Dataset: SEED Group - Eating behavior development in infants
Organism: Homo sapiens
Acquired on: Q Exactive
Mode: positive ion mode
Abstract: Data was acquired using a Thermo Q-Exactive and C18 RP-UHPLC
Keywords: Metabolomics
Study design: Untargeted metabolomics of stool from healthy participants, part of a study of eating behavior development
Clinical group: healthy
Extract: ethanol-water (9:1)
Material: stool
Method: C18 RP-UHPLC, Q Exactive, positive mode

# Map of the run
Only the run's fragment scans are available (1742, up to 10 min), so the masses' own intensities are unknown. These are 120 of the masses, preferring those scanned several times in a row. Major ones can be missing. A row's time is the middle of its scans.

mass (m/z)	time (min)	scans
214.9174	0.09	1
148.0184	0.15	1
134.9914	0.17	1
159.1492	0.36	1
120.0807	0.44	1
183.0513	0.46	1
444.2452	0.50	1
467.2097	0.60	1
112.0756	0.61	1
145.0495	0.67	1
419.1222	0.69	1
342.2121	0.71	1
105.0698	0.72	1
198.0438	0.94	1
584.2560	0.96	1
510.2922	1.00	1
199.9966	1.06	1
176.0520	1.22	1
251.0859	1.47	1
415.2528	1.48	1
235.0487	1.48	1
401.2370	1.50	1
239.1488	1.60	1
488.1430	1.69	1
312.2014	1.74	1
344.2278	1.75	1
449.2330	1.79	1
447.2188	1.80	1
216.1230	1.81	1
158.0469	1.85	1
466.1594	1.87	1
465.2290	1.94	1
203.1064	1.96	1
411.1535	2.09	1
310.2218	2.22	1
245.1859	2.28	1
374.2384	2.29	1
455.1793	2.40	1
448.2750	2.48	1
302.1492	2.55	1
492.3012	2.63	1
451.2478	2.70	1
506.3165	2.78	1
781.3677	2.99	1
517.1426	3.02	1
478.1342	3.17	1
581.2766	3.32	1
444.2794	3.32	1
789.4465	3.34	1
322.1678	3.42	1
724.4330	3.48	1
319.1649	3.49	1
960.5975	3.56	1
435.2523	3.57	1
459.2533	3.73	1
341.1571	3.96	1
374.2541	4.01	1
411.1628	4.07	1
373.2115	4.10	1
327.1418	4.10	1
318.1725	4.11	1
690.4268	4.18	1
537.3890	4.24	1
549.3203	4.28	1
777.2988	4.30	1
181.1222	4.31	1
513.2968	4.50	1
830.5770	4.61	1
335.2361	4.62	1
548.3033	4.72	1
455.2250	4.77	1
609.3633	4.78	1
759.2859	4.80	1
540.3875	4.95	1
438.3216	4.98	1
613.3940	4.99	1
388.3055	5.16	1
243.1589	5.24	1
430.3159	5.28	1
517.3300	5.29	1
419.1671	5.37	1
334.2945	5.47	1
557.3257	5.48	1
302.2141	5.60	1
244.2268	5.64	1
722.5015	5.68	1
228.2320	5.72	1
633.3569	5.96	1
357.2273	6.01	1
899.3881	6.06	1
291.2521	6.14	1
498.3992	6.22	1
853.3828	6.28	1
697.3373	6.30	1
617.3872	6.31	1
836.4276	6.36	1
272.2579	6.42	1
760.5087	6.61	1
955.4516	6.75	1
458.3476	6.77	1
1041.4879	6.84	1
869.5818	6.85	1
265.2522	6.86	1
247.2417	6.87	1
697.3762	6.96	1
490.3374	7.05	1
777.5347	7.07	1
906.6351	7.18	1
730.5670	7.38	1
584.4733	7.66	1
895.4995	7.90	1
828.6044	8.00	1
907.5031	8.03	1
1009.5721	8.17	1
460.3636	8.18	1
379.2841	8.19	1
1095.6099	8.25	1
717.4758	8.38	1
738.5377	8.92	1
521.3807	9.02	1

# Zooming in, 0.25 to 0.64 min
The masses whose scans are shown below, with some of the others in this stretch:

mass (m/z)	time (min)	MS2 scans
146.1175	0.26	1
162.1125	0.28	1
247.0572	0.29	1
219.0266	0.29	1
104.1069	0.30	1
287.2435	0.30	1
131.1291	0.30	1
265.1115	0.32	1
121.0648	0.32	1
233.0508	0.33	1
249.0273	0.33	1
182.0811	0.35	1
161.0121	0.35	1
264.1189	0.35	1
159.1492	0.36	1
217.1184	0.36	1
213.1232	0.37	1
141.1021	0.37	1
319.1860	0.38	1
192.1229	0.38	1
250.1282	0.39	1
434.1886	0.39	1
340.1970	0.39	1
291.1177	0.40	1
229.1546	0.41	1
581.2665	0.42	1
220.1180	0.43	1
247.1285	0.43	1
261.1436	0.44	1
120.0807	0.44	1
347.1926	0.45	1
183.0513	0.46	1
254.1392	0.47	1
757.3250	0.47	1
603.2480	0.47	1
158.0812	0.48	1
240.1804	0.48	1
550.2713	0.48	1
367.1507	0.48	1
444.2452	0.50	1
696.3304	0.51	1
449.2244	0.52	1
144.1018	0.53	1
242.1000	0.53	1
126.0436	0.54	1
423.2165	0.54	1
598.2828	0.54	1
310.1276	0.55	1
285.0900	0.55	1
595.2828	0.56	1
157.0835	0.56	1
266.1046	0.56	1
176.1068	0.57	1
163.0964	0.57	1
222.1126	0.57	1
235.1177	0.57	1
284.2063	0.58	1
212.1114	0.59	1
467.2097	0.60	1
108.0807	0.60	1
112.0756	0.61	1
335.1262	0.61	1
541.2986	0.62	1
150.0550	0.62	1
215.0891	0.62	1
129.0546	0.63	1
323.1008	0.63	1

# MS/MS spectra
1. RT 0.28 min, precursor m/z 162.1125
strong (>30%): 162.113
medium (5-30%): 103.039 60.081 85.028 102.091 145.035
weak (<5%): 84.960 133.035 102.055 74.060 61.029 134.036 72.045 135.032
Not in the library, but it fragments like 5-Aminovaleric acid betaine (C[N+](C)(C)CCCCC(=O)[O-]) offset by +1.9793 = +O -CH2. So [M+H]+ of C7H15NO3. The formula is firmer than the structure.
Annotated peaks:
60.081 = C3H10N+ (loss of C4H6O3)
61.029 = C2H5O2+ (loss of C5H11NO)
74.060 = C3H8NO+ (loss of C4H8O2)
85.028 = C4H5O2+
103.039 = C4H7O3+ (loss of C3H9N)
162.113 = C7H16NO3+ (precursor)

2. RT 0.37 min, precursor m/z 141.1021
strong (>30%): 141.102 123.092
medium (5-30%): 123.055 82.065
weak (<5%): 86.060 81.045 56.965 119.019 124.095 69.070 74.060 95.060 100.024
C7H13N2O+; most likely C7H12N2O as [M+H]+. No structure assigned. (p = 0.95).
Annotated peaks:
81.045 = C4H5N2+ (loss of C3H8O)
82.065 = C5H8N+ (loss of C2H5NO)
86.060 = C4H8NO+ (loss of C3H5N)
123.092 = C7H11N2+ (loss of H2O)
141.102 = C7H13N2O+ (precursor)

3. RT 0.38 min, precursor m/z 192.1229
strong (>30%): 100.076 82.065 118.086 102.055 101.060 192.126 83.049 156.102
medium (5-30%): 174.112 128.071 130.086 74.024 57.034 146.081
Composition C8H18NO4+; not identified further. (p = 1.00). Likely class: Carboxylic acids and derivatives.
Annotated peaks:
57.034 = C3H5O+ (loss of C5H13NO3)
74.024 = C2H4NO2+ (loss of C6H14O2)
82.065 = C5H8N+
83.049 = C5H7O+
100.076 = C5H10NO+ (loss of C3H8O3)
101.060 = C5H9O2+ (loss of C3H9NO2)
102.055 = C4H8NO2+ (loss of C4H10O2)
118.086 = C5H12NO2+ (loss of C3H6O2)
128.071 = C6H10NO2+
130.086 = C6H12NO2+ (loss of C2H6O2)
146.081 = C6H12NO3+ (loss of C2H6O)
156.102 = C8H14NO2+ (loss of 2 H2O)
174.112 = C8H16NO3+ (loss of H2O)

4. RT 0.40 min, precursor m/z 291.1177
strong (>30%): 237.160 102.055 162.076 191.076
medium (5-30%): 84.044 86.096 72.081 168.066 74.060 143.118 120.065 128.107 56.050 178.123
Neutral losses: C5H7NO3 to 162.076. By mass alone: 168.066 C8H10NO3+, 162.076 C6H12NO4+, 143.118 C7H15N2O+, 128.107 C7H14NO+, 120.065 C4H10NO3+, 102.055 C4H8NO2+, 86.096 C5H12N+, 84.044 C4H6NO+, 74.060 C3H8NO+, 72.081 C4H10N+, 56.050 C3H6N+. Commonly read as 86.096 (leucine or isoleucine immonium), 84.044 (glutamate or glutamine fragment), though other structures fit. Formula: undetermined. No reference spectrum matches.

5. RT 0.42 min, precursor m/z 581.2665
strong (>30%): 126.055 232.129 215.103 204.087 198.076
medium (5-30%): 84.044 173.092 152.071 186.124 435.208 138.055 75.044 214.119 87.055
Neutral losses: C6H10O4 to 435.208. By mass alone: 173.092 C7H13N2O3+, 152.071 C8H10NO2+, 138.055 C7H8NO2+, 126.055 C6H8NO2+, 87.055 C3H7N2O+, 84.044 C4H6NO+, 75.044 C3H7O2+. Commonly read as 84.044 (glutamate or glutamine fragment), though other structures fit. Tentative formulas, best first: C23H41N4O13+, score 0.22. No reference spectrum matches.

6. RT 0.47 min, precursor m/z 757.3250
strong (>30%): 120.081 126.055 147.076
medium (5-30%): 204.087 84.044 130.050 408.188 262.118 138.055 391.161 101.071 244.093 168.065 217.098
C32H49N6O15+; most likely C32H48N6O15 as [M+H]+. No structure assigned. (p = 0.99). Likely class: Polypeptides.
Annotated peaks:
84.044 = C4H6NO+
101.071 = C4H9N2O+
120.081 = C8H10N+
126.055 = C6H8NO2+
130.050 = C5H8NO3+
138.055 = C7H8NO2+
147.076 = C5H11N2O3+
168.065 = C8H10NO3+
204.087 = C8H14NO5+
217.098 = C12H13N2O2+
244.093 = C9H14N3O5+
262.118 = C13H16N3O3+

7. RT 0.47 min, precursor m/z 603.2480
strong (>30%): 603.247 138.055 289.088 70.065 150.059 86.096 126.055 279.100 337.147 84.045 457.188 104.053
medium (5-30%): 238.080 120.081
By mass alone: 138.055 C7H8NO2+, 126.055 C6H8NO2+, 120.081 C8H10N+, 86.096 C5H12N+, 84.045 C4H6NO+, 70.065 C4H8N+. Commonly read as 120.081 (phenylalanine immonium), 86.096 (leucine or isoleucine immonium), 84.045 (glutamate or glutamine fragment), though other structures fit. Formula: undetermined. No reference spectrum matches.

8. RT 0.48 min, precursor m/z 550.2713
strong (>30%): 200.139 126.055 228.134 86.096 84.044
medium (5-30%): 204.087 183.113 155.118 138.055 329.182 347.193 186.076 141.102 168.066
C22H40N5O11+; most likely C22H39N5O11 as [M+H]+. No structure assigned. (p = 0.99).
Annotated peaks:
84.044 = C4H6NO+
86.096 = C5H12N+
126.055 = C6H8NO2+
138.055 = C7H8NO2+
141.102 = C7H13N2O+
155.118 = C8H15N2O+
168.066 = C8H10NO3+
183.113 = C9H15N2O2+
186.076 = C8H12NO4+
200.139 = C9H18N3O2+
204.087 = C8H14NO5+
228.134 = C10H18N3O3+
347.193 = C14H27N4O6+
Structure candidates for C22H39N5O11 [M+H]+, most likely first:
7% CC(=O)NC1C(OC(C)C(NC(=O)C(CC(C)C)NC(=O)C(N)CC(N)=O)C(=O)O)OC(CO)C(O)C1O (in silico)
7% CC(=O)NC1C(NC(=O)CC(N)C(=O)NC(CC(C)C)C(=O)NC(C(=O)O)C(C)O)OC(CO)C(O)C1O (in silico)
3% CCC(C)C(NC(=O)C(N)CC(N)=O)C(=O)NC(C(=O)O)C(C)OC1OC(CO)C(O)C(O)C1NC(C)=O (in silico)
83% something else

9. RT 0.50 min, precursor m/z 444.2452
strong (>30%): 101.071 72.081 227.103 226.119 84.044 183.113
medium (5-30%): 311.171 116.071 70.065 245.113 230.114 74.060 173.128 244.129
C19H34N5O7+; most likely C19H33N5O7 as [M+H]+. No structure assigned. (p = 0.99). Likely class: Carboxylic acids and derivatives.
Annotated peaks:
70.065 = C4H8N+
72.081 = C4H10N+
74.060 = C3H8NO+
84.044 = C4H6NO+
101.071 = C4H9N2O+
116.071 = C5H10NO2+
173.128 = C8H17N2O2+
183.113 = C9H15N2O2+
226.119 = C10H16N3O3+
227.103 = C10H15N2O4+
230.114 = C9H16N3O4+
244.129 = C10H18N3O4+
245.113 = C10H17N2O5+ (loss of C9H17N3O2)
311.171 = C14H23N4O4+ (loss of C5H11NO3)
Structure candidates for C19H33N5O7 [M+H]+, most likely first:
12% CC(C)C(N)C(=O)NC(C(=O)NC(CCC(N)=O)C(=O)N1CCCC1C(=O)O)C(C)O (in silico)
88% something else

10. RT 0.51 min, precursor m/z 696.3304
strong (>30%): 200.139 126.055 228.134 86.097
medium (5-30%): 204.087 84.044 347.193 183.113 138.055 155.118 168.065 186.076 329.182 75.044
C28H50N5O15+; most likely C28H49N5O15 as [M+H]+. No structure assigned. (p = 0.79).
Annotated peaks:
75.044 = C3H7O2+
84.044 = C4H6NO+
86.097 = C5H12N+
126.055 = C6H8NO2+
138.055 = C7H8NO2+
155.118 = C8H15N2O+
168.065 = C8H10NO3+
183.113 = C9H15N2O2+
186.076 = C8H12NO4+
200.139 = C9H18N3O2+
204.087 = C8H14NO5+
228.134 = C10H18N3O3+
347.193 = C14H27N4O6+
Structure candidates for C28H49N5O15 [M+H]+, most likely first:
12% CC(=O)NC1C(NC(=O)CC(N)C(=O)NC(CC(C)C)C(=O)NC(C(=O)O)C(C)OC2OC(C)C(O)C(O)C2O)OC(CO)C(O)C1O (in silico)
88% something else

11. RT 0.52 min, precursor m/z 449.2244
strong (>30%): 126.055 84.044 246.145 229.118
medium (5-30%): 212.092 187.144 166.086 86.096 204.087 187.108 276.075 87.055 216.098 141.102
C18H33N4O9+; most likely C18H32N4O9 as [M+H]+. No structure assigned. (p = 0.95).
Annotated peaks:
84.044 = C4H6NO+
86.096 = C5H12N+
87.055 = C3H7N2O+
126.055 = C6H8NO2+
141.102 = C7H13N2O+
166.086 = C9H12NO2+
187.108 = C8H15N2O3+
187.144 = C9H19N2O2+
204.087 = C8H14NO5+
212.092 = C10H14NO4+
216.098 = C8H14N3O4+
229.118 = C10H17N2O4+
246.145 = C10H20N3O4+
Structure candidates for C18H32N4O9 [M+H]+, most likely first:
10% CC(=O)NC1C(NC(=O)CC(N)C(=O)NC(CC(C)C)C(=O)O)OC(CO)C(O)C1O (in silico)
3% CCC(C)C(NC(=O)C(N)CC(=O)NC1OC(CO)C(O)C(O)C1NC(C)=O)C(=O)O (in silico)
87% something else

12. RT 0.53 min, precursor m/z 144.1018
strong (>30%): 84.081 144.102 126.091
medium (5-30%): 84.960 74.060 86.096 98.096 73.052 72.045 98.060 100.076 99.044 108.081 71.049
Composition C7H14NO2+; not identified further. (p = 0.99).
Annotated peaks:
71.049 = C4H7O+ (loss of C3H7NO)
72.045 = C3H6NO+ (loss of C4H8O)
74.060 = C3H8NO+ (loss of C4H6O)
84.081 = C5H10N+ (loss of C2H4O2)
86.096 = C5H12N+ (loss of C2H2O2)
98.060 = C5H8NO+ (loss of C2H6O)
98.096 = C6H12N+ (loss of CH2O2)
99.044 = C5H7O2+ (loss of C2H7N)
100.076 = C5H10NO+ (loss of C2H4O)
108.081 = C7H10N+ (loss of 2 H2O)
126.091 = C7H12NO+ (loss of H2O)
144.102 = C7H14NO2+ (precursor)

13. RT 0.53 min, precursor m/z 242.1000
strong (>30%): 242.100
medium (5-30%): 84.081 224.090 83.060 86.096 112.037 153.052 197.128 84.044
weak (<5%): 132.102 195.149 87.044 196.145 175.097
C9H17NNaO5+; most likely C9H17NO5 as [M+Na]+. No structure assigned. (p = 0.95).
Annotated peaks:
84.044 = C4H6NO+ (loss of C5H11NaO4)
84.081 = C5H10N+ (loss of C4H7NaO5)
86.096 = C5H12N+ (loss of C4H5NaO5)
87.044 = C4H7O2+ (loss of C5H10NNaO3)
112.037 = C3H7NNaO2+ (loss of C6H10O3)
132.102 = C6H14NO2+ (loss of C3H3NaO3)
153.052 = C6H10NaO3+ (loss of C3H7NO2)
175.097 = C8H15O4+ (loss of CH2NNaO)
224.090 = C9H15NNaO4+ (loss of H2O)
242.100 = C9H17NNaO5+ (precursor)
Structure candidates for C9H17NO5 [M+Na]+, most likely first:
17% pantothenic acid, CC(C)(CO)C(O)C(=O)NCCC(=O)O
83% something else

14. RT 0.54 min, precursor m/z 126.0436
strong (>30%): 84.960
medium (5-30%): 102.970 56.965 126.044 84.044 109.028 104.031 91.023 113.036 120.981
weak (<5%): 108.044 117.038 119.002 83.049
By mass alone: 84.044 C4H6NO+. Commonly read as 84.044 (glutamate or glutamine fragment), though other structures fit. Formula: undetermined. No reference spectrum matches.

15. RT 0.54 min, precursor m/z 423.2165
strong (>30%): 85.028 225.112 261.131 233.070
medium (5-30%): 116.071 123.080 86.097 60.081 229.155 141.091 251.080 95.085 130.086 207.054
By mass alone: 141.091 C8H13O2+, 130.086 C6H12NO2+, 123.080 C8H11O+, 116.071 C5H10NO2+, 95.085 C7H11+, 86.097 C5H12N+, 85.028 C4H5O2+, 60.081 C3H10N+. Commonly read as 86.097 (leucine or isoleucine immonium), 85.028 (the acylcarnitine marker), though other structures fit. Formula: undetermined. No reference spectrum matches.

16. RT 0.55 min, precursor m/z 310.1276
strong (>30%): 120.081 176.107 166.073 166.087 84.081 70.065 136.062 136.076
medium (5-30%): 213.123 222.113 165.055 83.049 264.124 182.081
C15H20NO6+; most likely C15H19NO6 as [M+H]+. No structure assigned. (p = 0.82).
Annotated peaks:
70.065 = C4H8N+
83.049 = C5H7O+
84.081 = C5H10N+
120.081 = C8H10N+ (loss of C7H10O6)
136.076 = C8H10NO+ (loss of C7H10O5)
165.055 = C9H9O3+ (loss of C6H11NO3)
166.087 = C9H12NO2+ (loss of C6H8O4)
176.107 = C11H14NO+ (loss of C4H6O5)
182.081 = C9H12NO3+ (loss of C6H8O3)
222.113 = C12H16NO3+ (loss of C3H4O3)
264.124 = C14H18NO4+ (loss of CH2O2)

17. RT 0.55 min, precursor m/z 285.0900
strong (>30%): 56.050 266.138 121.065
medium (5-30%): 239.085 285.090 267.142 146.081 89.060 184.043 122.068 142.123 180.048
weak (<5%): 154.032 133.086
Neutral losses: CH2O2 to 239.085. By mass alone: 146.081 C6H12NO3+, 142.123 C8H16NO+, 121.065 C8H9O+, 89.060 C4H9O2+, 56.050 C3H6N+. Formula: undetermined. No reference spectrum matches.

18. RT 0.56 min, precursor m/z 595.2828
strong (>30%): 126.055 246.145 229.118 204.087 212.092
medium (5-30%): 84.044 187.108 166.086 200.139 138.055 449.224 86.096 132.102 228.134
C24H43N4O13+; most likely C24H42N4O13 as [M+H]+. No structure assigned. (p = 0.87).
Annotated peaks:
84.044 = C4H6NO+
86.096 = C5H12N+
126.055 = C6H8NO2+
132.102 = C6H14NO2+
138.055 = C7H8NO2+
166.086 = C9H12NO2+
187.108 = C8H15N2O3+
200.139 = C9H18N3O2+
204.087 = C8H14NO5+
212.092 = C10H14NO4+
228.134 = C10H18N3O3+
229.118 = C10H17N2O4+
246.145 = C10H20N3O4+
449.224 = C18H33N4O9+ (loss of C6H10O4)

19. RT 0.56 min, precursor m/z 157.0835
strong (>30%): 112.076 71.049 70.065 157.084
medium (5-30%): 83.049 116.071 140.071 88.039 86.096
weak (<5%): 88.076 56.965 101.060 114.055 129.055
By mass alone: 116.071 C5H10NO2+, 112.076 C6H10NO+, 88.039 C3H6NO2+, 83.049 C5H7O+. Formula: undetermined. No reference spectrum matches.

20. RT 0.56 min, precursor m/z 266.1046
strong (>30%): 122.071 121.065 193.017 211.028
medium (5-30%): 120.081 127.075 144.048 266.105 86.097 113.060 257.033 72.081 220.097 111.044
By mass alone: 127.075 C7H11O2+, 122.071 C6H8N3+, 121.065 C8H9O+, 120.081 C8H10N+, 113.060 C6H9O2+, 86.097 C5H12N+, 72.081 C4H10N+. Commonly read as 120.081 (phenylalanine immonium), 86.097 (leucine or isoleucine immonium), though other structures fit. Formula: undetermined. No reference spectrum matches.

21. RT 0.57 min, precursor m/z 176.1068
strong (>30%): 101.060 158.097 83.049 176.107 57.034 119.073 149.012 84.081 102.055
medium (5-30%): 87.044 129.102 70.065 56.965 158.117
Composition C11H14NO+; not identified further. Possibly formed in the source. (p = 0.96).
Annotated peaks:
57.034 = C3H5O+ (loss of C8H9N)
70.065 = C4H8N+ (loss of C7H6O)
83.049 = C5H7O+ (loss of C6H7N)
84.081 = C5H10N+ (loss of C6H4O)
119.073 = C8H9N+•
158.097 = C11H12N+ (loss of H2O)
176.107 = C11H14NO+ (precursor)

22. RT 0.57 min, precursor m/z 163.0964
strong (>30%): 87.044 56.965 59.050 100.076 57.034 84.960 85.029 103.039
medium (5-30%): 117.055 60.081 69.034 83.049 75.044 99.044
C7H15O4+; most likely C7H14O4 as [M+H]+. No structure assigned. (p = 0.90).
Annotated peaks:
57.034 = C3H5O+ (loss of C4H10O3)
59.050 = C3H7O+ (loss of C4H8O3)
69.034 = C4H5O+
75.044 = C3H7O2+ (loss of C4H8O2)
83.049 = C5H7O+
85.029 = C4H5O2+
87.044 = C4H7O2+ (loss of C3H8O2)
99.044 = C5H7O2+
103.039 = C4H7O3+ (loss of C3H8O)
117.055 = C5H9O3+ (loss of C2H6O)

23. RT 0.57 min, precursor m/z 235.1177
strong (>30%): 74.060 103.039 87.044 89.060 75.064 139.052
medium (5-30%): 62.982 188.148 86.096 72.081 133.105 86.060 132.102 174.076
Neutral losses: C6H10O4 to 89.060. By mass alone: 132.102 C6H14NO2+, 103.039 C4H7O3+, 89.060 C4H9O2+, 87.044 C4H7O2+, 86.096 C5H12N+, 86.060 C4H8NO+, 74.060 C3H8NO+, 72.081 C4H10N+. Commonly read as 89.060 (polyethylene glycol unit), 86.096 (leucine or isoleucine immonium), though other structures fit. Formula: undetermined. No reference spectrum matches.

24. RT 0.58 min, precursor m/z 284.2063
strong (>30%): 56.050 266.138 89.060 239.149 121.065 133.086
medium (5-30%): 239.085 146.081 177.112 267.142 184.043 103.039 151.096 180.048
Composition C12H30NO6+; not identified further. A better scan would help confirm this. (p = 0.96).
Annotated peaks:
89.060 = C4H9O2+
103.039 = C4H7O3+
121.065 = C8H9O+
151.096 = C6H15O4+ (loss of C6H15NO2)
239.149 = C10H23O6+ (loss of C2H7N)

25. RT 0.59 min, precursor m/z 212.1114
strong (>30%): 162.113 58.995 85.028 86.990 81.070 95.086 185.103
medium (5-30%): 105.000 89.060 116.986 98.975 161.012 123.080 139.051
By mass alone: 162.113 C7H16NO3+, 123.080 C8H11O+, 95.086 C7H11+, 89.060 C4H9O2+, 81.070 C6H9+. Commonly read as 89.060 (polyethylene glycol unit), though other structures fit. Formula: undetermined. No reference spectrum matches.

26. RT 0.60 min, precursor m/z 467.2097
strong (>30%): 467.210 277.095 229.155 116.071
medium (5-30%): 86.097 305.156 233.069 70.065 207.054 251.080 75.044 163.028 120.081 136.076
Neutral losses: C6H10O5 to 305.156. By mass alone: 136.076 C8H10NO+, 120.081 C8H10N+, 116.071 C5H10NO2+, 86.097 C5H12N+, 75.044 C3H7O2+, 70.065 C4H8N+. Commonly read as 86.097 (leucine or isoleucine immonium), 70.065 (proline immonium), though other structures fit. Formula: undetermined. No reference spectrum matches.

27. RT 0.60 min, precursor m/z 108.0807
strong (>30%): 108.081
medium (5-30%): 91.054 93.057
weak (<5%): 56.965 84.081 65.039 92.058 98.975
Composition C7H10N+; not identified further. (p = 1.00). Likely class: Benzene and substituted derivatives.
Annotated peaks:
65.039 = C5H5+ (loss of C2H5N)
91.054 = C7H7+ (loss of NH3)
93.057 = C6H7N+•
108.081 = C7H10N+ (precursor)

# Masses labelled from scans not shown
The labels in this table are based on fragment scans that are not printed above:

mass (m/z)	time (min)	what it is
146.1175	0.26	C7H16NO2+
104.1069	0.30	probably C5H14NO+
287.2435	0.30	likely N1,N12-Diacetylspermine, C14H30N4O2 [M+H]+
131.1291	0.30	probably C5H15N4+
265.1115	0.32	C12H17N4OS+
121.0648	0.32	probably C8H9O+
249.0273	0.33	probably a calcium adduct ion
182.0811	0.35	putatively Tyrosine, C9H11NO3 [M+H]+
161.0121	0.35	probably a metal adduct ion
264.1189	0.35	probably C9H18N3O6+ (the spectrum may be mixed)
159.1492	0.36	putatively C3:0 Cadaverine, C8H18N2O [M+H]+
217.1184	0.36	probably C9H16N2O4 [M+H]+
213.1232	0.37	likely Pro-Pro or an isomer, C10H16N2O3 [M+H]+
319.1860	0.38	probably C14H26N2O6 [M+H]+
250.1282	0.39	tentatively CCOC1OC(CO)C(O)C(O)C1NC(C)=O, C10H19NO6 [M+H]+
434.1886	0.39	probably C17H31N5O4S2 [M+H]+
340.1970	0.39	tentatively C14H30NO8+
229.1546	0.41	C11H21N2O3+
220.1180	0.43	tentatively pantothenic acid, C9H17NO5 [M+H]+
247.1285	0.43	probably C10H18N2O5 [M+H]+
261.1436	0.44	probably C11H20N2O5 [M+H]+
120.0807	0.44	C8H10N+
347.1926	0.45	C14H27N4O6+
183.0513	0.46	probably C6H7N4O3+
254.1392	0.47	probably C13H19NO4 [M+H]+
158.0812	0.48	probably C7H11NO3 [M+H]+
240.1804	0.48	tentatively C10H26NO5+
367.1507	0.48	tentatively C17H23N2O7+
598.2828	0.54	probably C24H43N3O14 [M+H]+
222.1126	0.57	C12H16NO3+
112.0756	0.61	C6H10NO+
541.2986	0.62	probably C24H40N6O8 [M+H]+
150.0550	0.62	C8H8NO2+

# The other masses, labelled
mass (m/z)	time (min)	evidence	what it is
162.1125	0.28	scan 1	probably C7H15NO3 [M+H]+
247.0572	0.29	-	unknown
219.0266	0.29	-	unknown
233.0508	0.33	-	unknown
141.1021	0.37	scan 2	probably C7H12N2O [M+H]+
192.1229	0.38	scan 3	C8H18NO4+
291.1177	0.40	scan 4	unknown
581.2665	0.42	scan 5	unknown
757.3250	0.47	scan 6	probably C32H48N6O15 [M+H]+
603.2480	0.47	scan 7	unknown
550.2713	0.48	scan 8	probably C22H39N5O11 [M+H]+
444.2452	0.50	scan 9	probably C19H33N5O7 [M+H]+
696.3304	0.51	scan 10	probably C28H49N5O15 [M+H]+
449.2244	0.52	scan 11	probably C18H32N4O9 [M+H]+
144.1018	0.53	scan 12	C7H14NO2+
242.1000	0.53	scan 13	probably C9H17NO5 [M+Na]+
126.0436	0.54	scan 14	unknown
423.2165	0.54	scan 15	unknown
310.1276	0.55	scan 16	probably C15H19NO6 [M+H]+
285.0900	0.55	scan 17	unknown
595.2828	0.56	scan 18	probably C24H42N4O13 [M+H]+
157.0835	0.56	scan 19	unknown
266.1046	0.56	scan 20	unknown
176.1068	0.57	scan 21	C11H14NO+
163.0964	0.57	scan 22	probably C7H14O4 [M+H]+
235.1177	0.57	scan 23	unknown
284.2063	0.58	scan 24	probably C12H30NO6+
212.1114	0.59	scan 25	unknown
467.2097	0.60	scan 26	unknown
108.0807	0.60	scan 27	C7H10N+
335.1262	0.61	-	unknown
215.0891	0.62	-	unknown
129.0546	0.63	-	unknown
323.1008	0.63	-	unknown